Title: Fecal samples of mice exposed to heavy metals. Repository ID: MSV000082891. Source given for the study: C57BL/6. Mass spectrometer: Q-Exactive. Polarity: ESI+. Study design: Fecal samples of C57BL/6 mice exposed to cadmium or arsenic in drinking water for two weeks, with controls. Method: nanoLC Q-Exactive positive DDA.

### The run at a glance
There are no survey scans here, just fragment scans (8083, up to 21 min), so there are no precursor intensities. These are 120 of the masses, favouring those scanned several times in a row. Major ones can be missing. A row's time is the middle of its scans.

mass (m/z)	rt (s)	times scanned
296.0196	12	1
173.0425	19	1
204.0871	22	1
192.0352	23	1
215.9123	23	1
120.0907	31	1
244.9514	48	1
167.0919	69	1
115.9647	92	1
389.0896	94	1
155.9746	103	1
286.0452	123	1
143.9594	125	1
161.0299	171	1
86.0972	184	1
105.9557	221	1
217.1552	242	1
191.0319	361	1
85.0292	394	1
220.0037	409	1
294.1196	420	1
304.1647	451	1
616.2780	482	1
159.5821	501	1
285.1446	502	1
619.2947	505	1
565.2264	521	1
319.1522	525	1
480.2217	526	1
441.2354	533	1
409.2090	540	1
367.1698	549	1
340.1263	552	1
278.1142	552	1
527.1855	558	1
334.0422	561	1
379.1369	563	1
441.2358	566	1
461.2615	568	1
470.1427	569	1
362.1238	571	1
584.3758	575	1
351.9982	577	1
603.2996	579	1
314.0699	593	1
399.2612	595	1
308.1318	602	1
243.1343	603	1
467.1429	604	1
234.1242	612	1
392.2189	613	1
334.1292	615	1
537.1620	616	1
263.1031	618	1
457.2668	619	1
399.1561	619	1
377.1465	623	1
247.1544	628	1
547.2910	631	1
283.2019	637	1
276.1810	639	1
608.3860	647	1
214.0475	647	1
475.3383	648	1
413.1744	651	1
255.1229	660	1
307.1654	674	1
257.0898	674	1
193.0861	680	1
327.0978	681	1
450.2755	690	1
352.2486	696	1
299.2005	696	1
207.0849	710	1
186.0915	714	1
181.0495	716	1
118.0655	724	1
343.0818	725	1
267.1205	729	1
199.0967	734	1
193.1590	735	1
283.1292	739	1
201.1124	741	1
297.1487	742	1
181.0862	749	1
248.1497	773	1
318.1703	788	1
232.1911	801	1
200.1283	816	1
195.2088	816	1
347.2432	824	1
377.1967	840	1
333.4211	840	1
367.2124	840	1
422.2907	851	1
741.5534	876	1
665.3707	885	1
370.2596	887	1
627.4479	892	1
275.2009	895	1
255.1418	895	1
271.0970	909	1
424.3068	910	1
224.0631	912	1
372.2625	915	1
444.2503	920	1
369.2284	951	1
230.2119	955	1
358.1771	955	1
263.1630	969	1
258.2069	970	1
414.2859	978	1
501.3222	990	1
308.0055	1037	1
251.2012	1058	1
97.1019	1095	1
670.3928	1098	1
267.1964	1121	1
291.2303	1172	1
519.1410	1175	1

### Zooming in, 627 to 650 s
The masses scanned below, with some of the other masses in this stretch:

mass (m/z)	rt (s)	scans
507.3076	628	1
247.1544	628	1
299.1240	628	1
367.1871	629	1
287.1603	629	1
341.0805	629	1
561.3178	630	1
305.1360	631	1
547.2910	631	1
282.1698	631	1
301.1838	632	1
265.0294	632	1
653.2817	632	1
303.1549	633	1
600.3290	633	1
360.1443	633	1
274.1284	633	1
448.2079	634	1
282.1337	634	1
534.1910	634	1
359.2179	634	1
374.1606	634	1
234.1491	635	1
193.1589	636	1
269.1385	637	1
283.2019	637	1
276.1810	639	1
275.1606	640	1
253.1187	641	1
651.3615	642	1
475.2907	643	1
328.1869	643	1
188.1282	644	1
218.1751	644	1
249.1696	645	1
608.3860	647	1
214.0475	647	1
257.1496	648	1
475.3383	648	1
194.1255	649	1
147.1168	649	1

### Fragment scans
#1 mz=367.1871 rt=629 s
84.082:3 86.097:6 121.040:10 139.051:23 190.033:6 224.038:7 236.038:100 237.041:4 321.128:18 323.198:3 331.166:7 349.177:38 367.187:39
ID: Ion formula probably C18H27N2O6+. Another ion of the same compound would help confirm this. Much of the strong signal is not assigned to this ion.

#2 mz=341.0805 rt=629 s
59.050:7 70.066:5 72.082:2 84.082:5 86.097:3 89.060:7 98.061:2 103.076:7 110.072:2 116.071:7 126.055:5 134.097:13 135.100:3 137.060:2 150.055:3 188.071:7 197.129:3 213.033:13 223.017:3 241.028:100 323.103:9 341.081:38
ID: Low-mass fragments fit 134.097 C9H12N+, 116.071 C5H10NO2+, 103.076 C5H11O2+, 89.060 C4H9O2+, 84.082 C5H10N+, 59.050 C3H7O+. Formula candidates: C14H17N2O6S+ 0.48; C17H14ClN4O2+ 0.33. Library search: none.

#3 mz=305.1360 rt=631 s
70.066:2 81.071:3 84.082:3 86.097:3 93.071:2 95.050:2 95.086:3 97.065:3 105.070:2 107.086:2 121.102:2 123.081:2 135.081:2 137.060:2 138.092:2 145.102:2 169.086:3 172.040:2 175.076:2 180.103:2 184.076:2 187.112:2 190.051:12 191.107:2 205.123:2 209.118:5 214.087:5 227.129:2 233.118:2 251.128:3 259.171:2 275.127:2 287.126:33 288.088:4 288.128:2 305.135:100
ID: Precursor loses H2O to 287.126. Low-mass fragments fit 145.102 C11H13+, 138.092 C8H12NO+, 135.081 C9H11O+, 123.081 C8H11O+, 121.102 C9H13+, 107.086 C8H11+, 105.070 C8H9+, 97.065 C6H9O+, 95.086 C7H11+, 95.050 C6H7O+, 93.071 C7H9+, 86.097 C5H12N+, 84.082 C5H10N+, 81.071 C6H9+, 70.066 C4H8N+. No formula scored well. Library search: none.

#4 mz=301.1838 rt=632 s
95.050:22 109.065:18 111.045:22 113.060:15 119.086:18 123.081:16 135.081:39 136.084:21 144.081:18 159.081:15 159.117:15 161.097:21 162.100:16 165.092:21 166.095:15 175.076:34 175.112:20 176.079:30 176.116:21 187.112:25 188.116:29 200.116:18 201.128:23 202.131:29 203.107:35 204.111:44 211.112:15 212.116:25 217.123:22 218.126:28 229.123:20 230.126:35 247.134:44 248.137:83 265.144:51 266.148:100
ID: Precursor loses H2O + NH3 to 266.148. Low-mass fragments fit 123.081 C8H11O+, 113.060 C6H9O2+, 111.045 C6H7O2+, 109.065 C7H9O+, 95.050 C6H7O+. No formula scored well. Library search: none.

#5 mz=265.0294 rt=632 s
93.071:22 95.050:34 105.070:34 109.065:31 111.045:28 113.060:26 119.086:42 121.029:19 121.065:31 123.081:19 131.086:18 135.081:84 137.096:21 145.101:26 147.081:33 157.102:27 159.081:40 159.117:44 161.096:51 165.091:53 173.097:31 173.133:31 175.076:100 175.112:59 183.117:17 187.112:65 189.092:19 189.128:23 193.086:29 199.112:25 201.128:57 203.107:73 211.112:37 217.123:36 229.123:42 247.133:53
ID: Low-mass fragments fit 111.045 C6H7O2+, 95.050 C6H7O+. No formula scored well. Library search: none.

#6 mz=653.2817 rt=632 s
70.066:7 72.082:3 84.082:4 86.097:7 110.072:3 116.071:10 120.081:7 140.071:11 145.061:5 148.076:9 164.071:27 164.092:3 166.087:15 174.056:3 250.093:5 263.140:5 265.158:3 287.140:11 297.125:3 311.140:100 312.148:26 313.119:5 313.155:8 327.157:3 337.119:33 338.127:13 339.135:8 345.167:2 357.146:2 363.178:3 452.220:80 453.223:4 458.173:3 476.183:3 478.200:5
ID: Low-mass fragments fit 140.071 C7H10NO2+, 120.081 C8H10N+, 116.071 C5H10NO2+, 86.097 C5H12N+, 70.066 C4H8N+. No formula scored well. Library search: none.

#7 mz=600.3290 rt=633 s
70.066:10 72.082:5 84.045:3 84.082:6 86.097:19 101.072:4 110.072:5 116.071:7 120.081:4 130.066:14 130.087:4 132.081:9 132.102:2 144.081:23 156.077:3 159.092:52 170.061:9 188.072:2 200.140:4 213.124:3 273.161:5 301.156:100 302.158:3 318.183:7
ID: Low-mass fragments fit 159.092 C10H11N2+, 144.081 C10H10N+, 132.081 C9H10N+, 130.066 C9H8N+, 116.071 C5H10NO2+, 86.097 C5H12N+, 84.082 C5H10N+, 70.066 C4H8N+. Often a marker: 159.092 (tryptophan immonium); isomers are possible. Formula candidates: C32H46N3O8+ 0.21. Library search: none.

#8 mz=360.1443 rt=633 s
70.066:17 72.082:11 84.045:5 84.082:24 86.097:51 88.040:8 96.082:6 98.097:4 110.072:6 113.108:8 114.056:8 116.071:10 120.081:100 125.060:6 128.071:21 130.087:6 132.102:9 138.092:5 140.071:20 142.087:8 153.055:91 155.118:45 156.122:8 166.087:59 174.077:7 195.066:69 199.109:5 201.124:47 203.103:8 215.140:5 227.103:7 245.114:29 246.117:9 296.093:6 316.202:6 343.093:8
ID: Ion C19H22NO6+, likely [M+H]+ of C19H21NO6; structure open. A better scan would help confirm this. (p = 0.73).
Peak assignments: 296.093: C17H14NO4+; 195.066: C10H11O4+; 174.077: C7H12NO4+; 166.087: C9H12NO2+; 153.055: C8H9O3+; 142.087: C7H12NO2+; 140.071: C7H10NO2+; 138.092: C8H12NO+; 132.102: C6H14NO2+; 130.087: C6H12NO2+; 128.071: C6H10NO2+; 125.060: C7H9O2+; 120.081: C8H10N+; 116.071: C5H10NO2+; 114.056: C5H8NO2+; 98.097: C6H12N+; 96.082: C6H10N+; 88.040: C3H6NO2+; 86.097: C5H12N+; 84.082: C5H10N+; 84.045: C4H6NO+; 72.082: C4H10N+; 70.066: C4H8N+

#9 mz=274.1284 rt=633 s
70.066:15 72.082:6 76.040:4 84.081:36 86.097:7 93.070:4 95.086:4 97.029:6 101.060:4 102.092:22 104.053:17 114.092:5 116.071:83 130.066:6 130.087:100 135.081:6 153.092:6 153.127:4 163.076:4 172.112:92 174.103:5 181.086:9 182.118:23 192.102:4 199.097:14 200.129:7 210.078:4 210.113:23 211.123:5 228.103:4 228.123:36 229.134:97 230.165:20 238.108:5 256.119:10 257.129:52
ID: Precursor loses H2O to 256.119, CH2O2 to 228.123, CH2O2 + H2O to 210.113, C2H5NO2 to 199.097. Low-mass fragments fit 130.066 C9H8N+, 116.071 C5H10NO2+, 114.092 C6H12NO+, 102.092 C5H12NO+, 97.029 C5H5O2+, 86.097 C5H12N+, 84.081 C5H10N+, 72.082 C4H10N+, 70.066 C4H8N+. Often a marker: 84.081 (lysine or pipecolate immonium), 70.066 (proline immonium); isomers are possible. No formula scored well. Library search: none.

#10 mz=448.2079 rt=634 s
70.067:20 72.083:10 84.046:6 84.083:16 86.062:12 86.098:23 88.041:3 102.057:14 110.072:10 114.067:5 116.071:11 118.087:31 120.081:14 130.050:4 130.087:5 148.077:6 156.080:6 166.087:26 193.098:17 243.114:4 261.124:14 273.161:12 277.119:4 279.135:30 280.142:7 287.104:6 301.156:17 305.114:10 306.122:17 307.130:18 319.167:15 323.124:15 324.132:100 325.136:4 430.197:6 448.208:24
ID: Precursor loses C5H7NO3 to 319.167. Low-mass fragments fit 120.081 C8H10N+, 118.087 C5H12NO2+, 116.071 C5H10NO2+, 110.072 C5H8N3+. Formula candidates: C22H30N3O7+ 0.13. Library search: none.

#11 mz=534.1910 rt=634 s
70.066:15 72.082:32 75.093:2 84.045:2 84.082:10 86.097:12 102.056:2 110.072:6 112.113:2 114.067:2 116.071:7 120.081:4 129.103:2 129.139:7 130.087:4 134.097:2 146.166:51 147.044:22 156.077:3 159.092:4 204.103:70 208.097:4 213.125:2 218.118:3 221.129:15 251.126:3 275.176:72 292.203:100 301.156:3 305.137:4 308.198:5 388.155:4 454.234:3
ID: Ion C25H32N3O8S+, likely [M+H]+ of C25H31N3O8S; structure open. (p = 0.86).
Peak assignments: 308.198: C16H26N3O3+; 305.137: C21H21S+; 292.203: C16H26N3O2+; 275.176: C16H23N2O2+; 221.129: C12H17N2O2+; 204.103: C12H14NO2+; 147.044: C9H7O2+; 146.166: C7H20N3+; 129.139: C7H17N2+; 116.071: C5H10NO2+; 110.072: C5H8N3+; 86.097: C5H12N+; 84.082: C5H10N+; 72.082: C4H10N+; 70.066: C4H8N+
Chance of each structure for C25H31N3O8S [M+H]+: O=C(C=Cc1ccc(O)cc1)NCCCCNCCCNC(=O)C=Cc1ccc(O)c(OS(=O)(=O)O)c1 (in silico): 12%; O=C(C=Cc1ccc(O)cc1)NCCCCNCCCNC(=O)C=Cc1ccc(OS(=O)(=O)O)c(O)c1 (in silico): 5%; other: 83%

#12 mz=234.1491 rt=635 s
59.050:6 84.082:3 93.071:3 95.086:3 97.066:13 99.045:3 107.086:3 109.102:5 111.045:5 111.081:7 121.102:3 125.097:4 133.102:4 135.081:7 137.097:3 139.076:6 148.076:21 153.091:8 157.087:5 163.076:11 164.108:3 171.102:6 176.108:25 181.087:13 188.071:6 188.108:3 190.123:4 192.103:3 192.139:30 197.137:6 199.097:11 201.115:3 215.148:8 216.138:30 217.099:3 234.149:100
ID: Ion formula C14H20NO2+; adduct and structure open. (p = 0.90).
Peak assignments: 234.149: C14H20NO2+ (precursor); 201.115: C13H15NO+•; 192.139: C12H18NO+; 192.103: C11H14NO2+; 190.123: C12H16NO+; 188.108: C12H14NO+; 176.108: C11H14NO+; 164.108: C10H14NO+; 163.076: C10H11O2+; 153.091: C9H13O2+; 148.076: C9H10NO+; 139.076: C8H11O2+; 137.097: C9H13O+; 135.081: C9H11O+; 133.102: C10H13+; 125.097: C8H13O+; 121.102: C9H13+; 111.081: C7H11O+; 111.045: C6H7O2+; 109.102: C8H13+; 107.086: C8H11+; 99.045: C5H7O2+; 97.066: C6H9O+; 95.086: C7H11+; 93.071: C7H9+; 84.082: C5H10N+; 59.050: C3H7O+

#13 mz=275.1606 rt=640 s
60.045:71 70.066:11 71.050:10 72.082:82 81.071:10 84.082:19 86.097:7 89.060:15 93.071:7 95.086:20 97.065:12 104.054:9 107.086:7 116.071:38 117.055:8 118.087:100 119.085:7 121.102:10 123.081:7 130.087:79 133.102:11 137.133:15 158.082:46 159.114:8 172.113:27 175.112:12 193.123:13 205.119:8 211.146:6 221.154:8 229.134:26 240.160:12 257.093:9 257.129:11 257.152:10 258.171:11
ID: Tentatively CCCC(=O)NC(CO)C(=O)NC(C(=O)O)C(C)C or a related isomer (C12H22N2O5, [M+H]+). (p = 0.50). Class: Carboxylic acids and derivatives.
Peak assignments: 257.152: C12H21N2O4+; 211.146: C11H19N2O2+; 205.119: C8H17N2O4+; 159.114: C7H15N2O2+; 158.082: C7H12NO3+; 137.133: C10H17+; 133.102: C10H13+; 130.087: C6H12NO2+; 123.081: C8H11O+; 121.102: C9H13+; 119.085: C9H11+; 118.087: C5H12NO2+; 117.055: C5H9O3+; 116.071: C5H10NO2+; 107.086: C8H11+; 97.065: C6H9O+; 95.086: C7H11+; 93.071: C7H9+; 89.060: C4H9O2+; 86.097: C5H12N+; 84.082: C5H10N+; 81.071: C6H9+; 72.082: C4H10N+; 71.050: C4H7O+; 70.066: C4H8N+; 60.045: C2H6NO+
Chance of each structure for C12H22N2O5 [M+H]+: CCCC(=O)NC(CO)C(=O)NC(C(=O)O)C(C)C: 35%; CC(C)C(=O)NC(CO)C(=O)NC(C(=O)O)C(C)C (in silico): 5%; other: 60%

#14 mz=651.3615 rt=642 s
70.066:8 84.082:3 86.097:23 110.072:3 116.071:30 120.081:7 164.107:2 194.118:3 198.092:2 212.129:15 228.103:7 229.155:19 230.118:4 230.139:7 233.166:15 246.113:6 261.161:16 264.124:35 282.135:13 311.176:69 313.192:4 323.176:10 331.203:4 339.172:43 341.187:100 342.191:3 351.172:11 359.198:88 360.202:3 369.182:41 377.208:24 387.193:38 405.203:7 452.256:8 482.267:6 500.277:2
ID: Ion formula probably C32H51N4O10+. (p = 0.64).
Peak assignments: 405.203: C21H29N2O6+; 387.193: C21H27N2O5+; 377.208: C20H29N2O5+; 369.182: C21H25N2O4+; 359.198: C20H27N2O4+; 351.172: C21H23N2O3+; 341.187: C20H25N2O3+; 339.172: C20H23N2O3+; 331.203: C19H27N2O3+; 323.176: C20H23N2O2+; 311.176: C19H23N2O2+; 282.135: C14H20NO5+; 264.124: C14H18NO4+; 261.161: C15H21N2O2+; 246.113: C14H16NO3+; 233.166: C14H21N2O+; 230.139: C11H20NO4+; 229.155: C11H21N2O3+; 228.103: C14H14NO2+; 212.129: C11H18NO3+; 120.081: C8H10N+; 116.071: C5H10NO2+; 86.097: C5H12N+; 70.066: C4H8N+

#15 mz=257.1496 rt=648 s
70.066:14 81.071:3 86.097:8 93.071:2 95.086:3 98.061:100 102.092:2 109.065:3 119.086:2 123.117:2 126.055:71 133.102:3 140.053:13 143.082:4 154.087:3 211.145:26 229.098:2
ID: Ion C12H21N2O4+, likely [M+H]+ of C12H20N2O4; structure open. (p = 0.88). Class: Carboxylic acids and derivatives.
Peak assignments: 211.145: C11H19N2O2+; 126.055: C6H8NO2+; 98.061: C5H8NO+; 86.097: C5H12N+; 70.066: C4H8N+
Chance of each structure for C12H20N2O4 [M+H]+: CCC(C)C(NC(=O)CN1CCCC1=O)C(=O)O: 16%; CCC(C)C(NC(=O)C1CCCN1C=O)C(=O)O (in silico): 12%; other: 72%

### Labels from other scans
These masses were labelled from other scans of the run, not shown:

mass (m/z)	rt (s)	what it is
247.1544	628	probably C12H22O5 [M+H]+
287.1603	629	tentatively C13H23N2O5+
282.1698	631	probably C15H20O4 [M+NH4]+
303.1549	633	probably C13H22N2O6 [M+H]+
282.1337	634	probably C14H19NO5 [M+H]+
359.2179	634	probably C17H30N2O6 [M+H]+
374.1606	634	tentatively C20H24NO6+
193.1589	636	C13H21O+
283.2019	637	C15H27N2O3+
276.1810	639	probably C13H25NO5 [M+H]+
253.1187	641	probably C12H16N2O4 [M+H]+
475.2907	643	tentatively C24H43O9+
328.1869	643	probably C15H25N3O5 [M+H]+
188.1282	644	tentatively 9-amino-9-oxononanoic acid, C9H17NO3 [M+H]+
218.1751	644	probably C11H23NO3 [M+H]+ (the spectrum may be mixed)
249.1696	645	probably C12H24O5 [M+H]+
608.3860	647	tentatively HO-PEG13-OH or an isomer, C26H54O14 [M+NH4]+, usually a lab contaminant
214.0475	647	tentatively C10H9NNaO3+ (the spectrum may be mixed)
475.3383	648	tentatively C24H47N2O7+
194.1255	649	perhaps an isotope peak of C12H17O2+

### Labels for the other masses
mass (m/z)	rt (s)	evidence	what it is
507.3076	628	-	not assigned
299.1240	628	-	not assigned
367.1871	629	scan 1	tentatively C18H27N2O6+ (the spectrum may be mixed)
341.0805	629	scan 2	not assigned
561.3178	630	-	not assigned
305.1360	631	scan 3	not assigned
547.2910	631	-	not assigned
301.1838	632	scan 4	not assigned
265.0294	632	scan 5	not assigned
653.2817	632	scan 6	not assigned
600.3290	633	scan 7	not assigned
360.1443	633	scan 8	probably C19H21NO6 [M+H]+
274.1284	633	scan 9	not assigned
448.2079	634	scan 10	not assigned
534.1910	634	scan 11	probably C25H31N3O8S [M+H]+
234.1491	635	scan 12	C14H20NO2+
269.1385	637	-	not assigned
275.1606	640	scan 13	tentatively CCCC(=O)NC(CO)C(=O)NC(C(=O)O)C(C)C or an isomer, C12H22N2O5 [M+H]+
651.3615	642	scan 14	tentatively C32H51N4O10+
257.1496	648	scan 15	probably C12H20N2O4 [M+H]+
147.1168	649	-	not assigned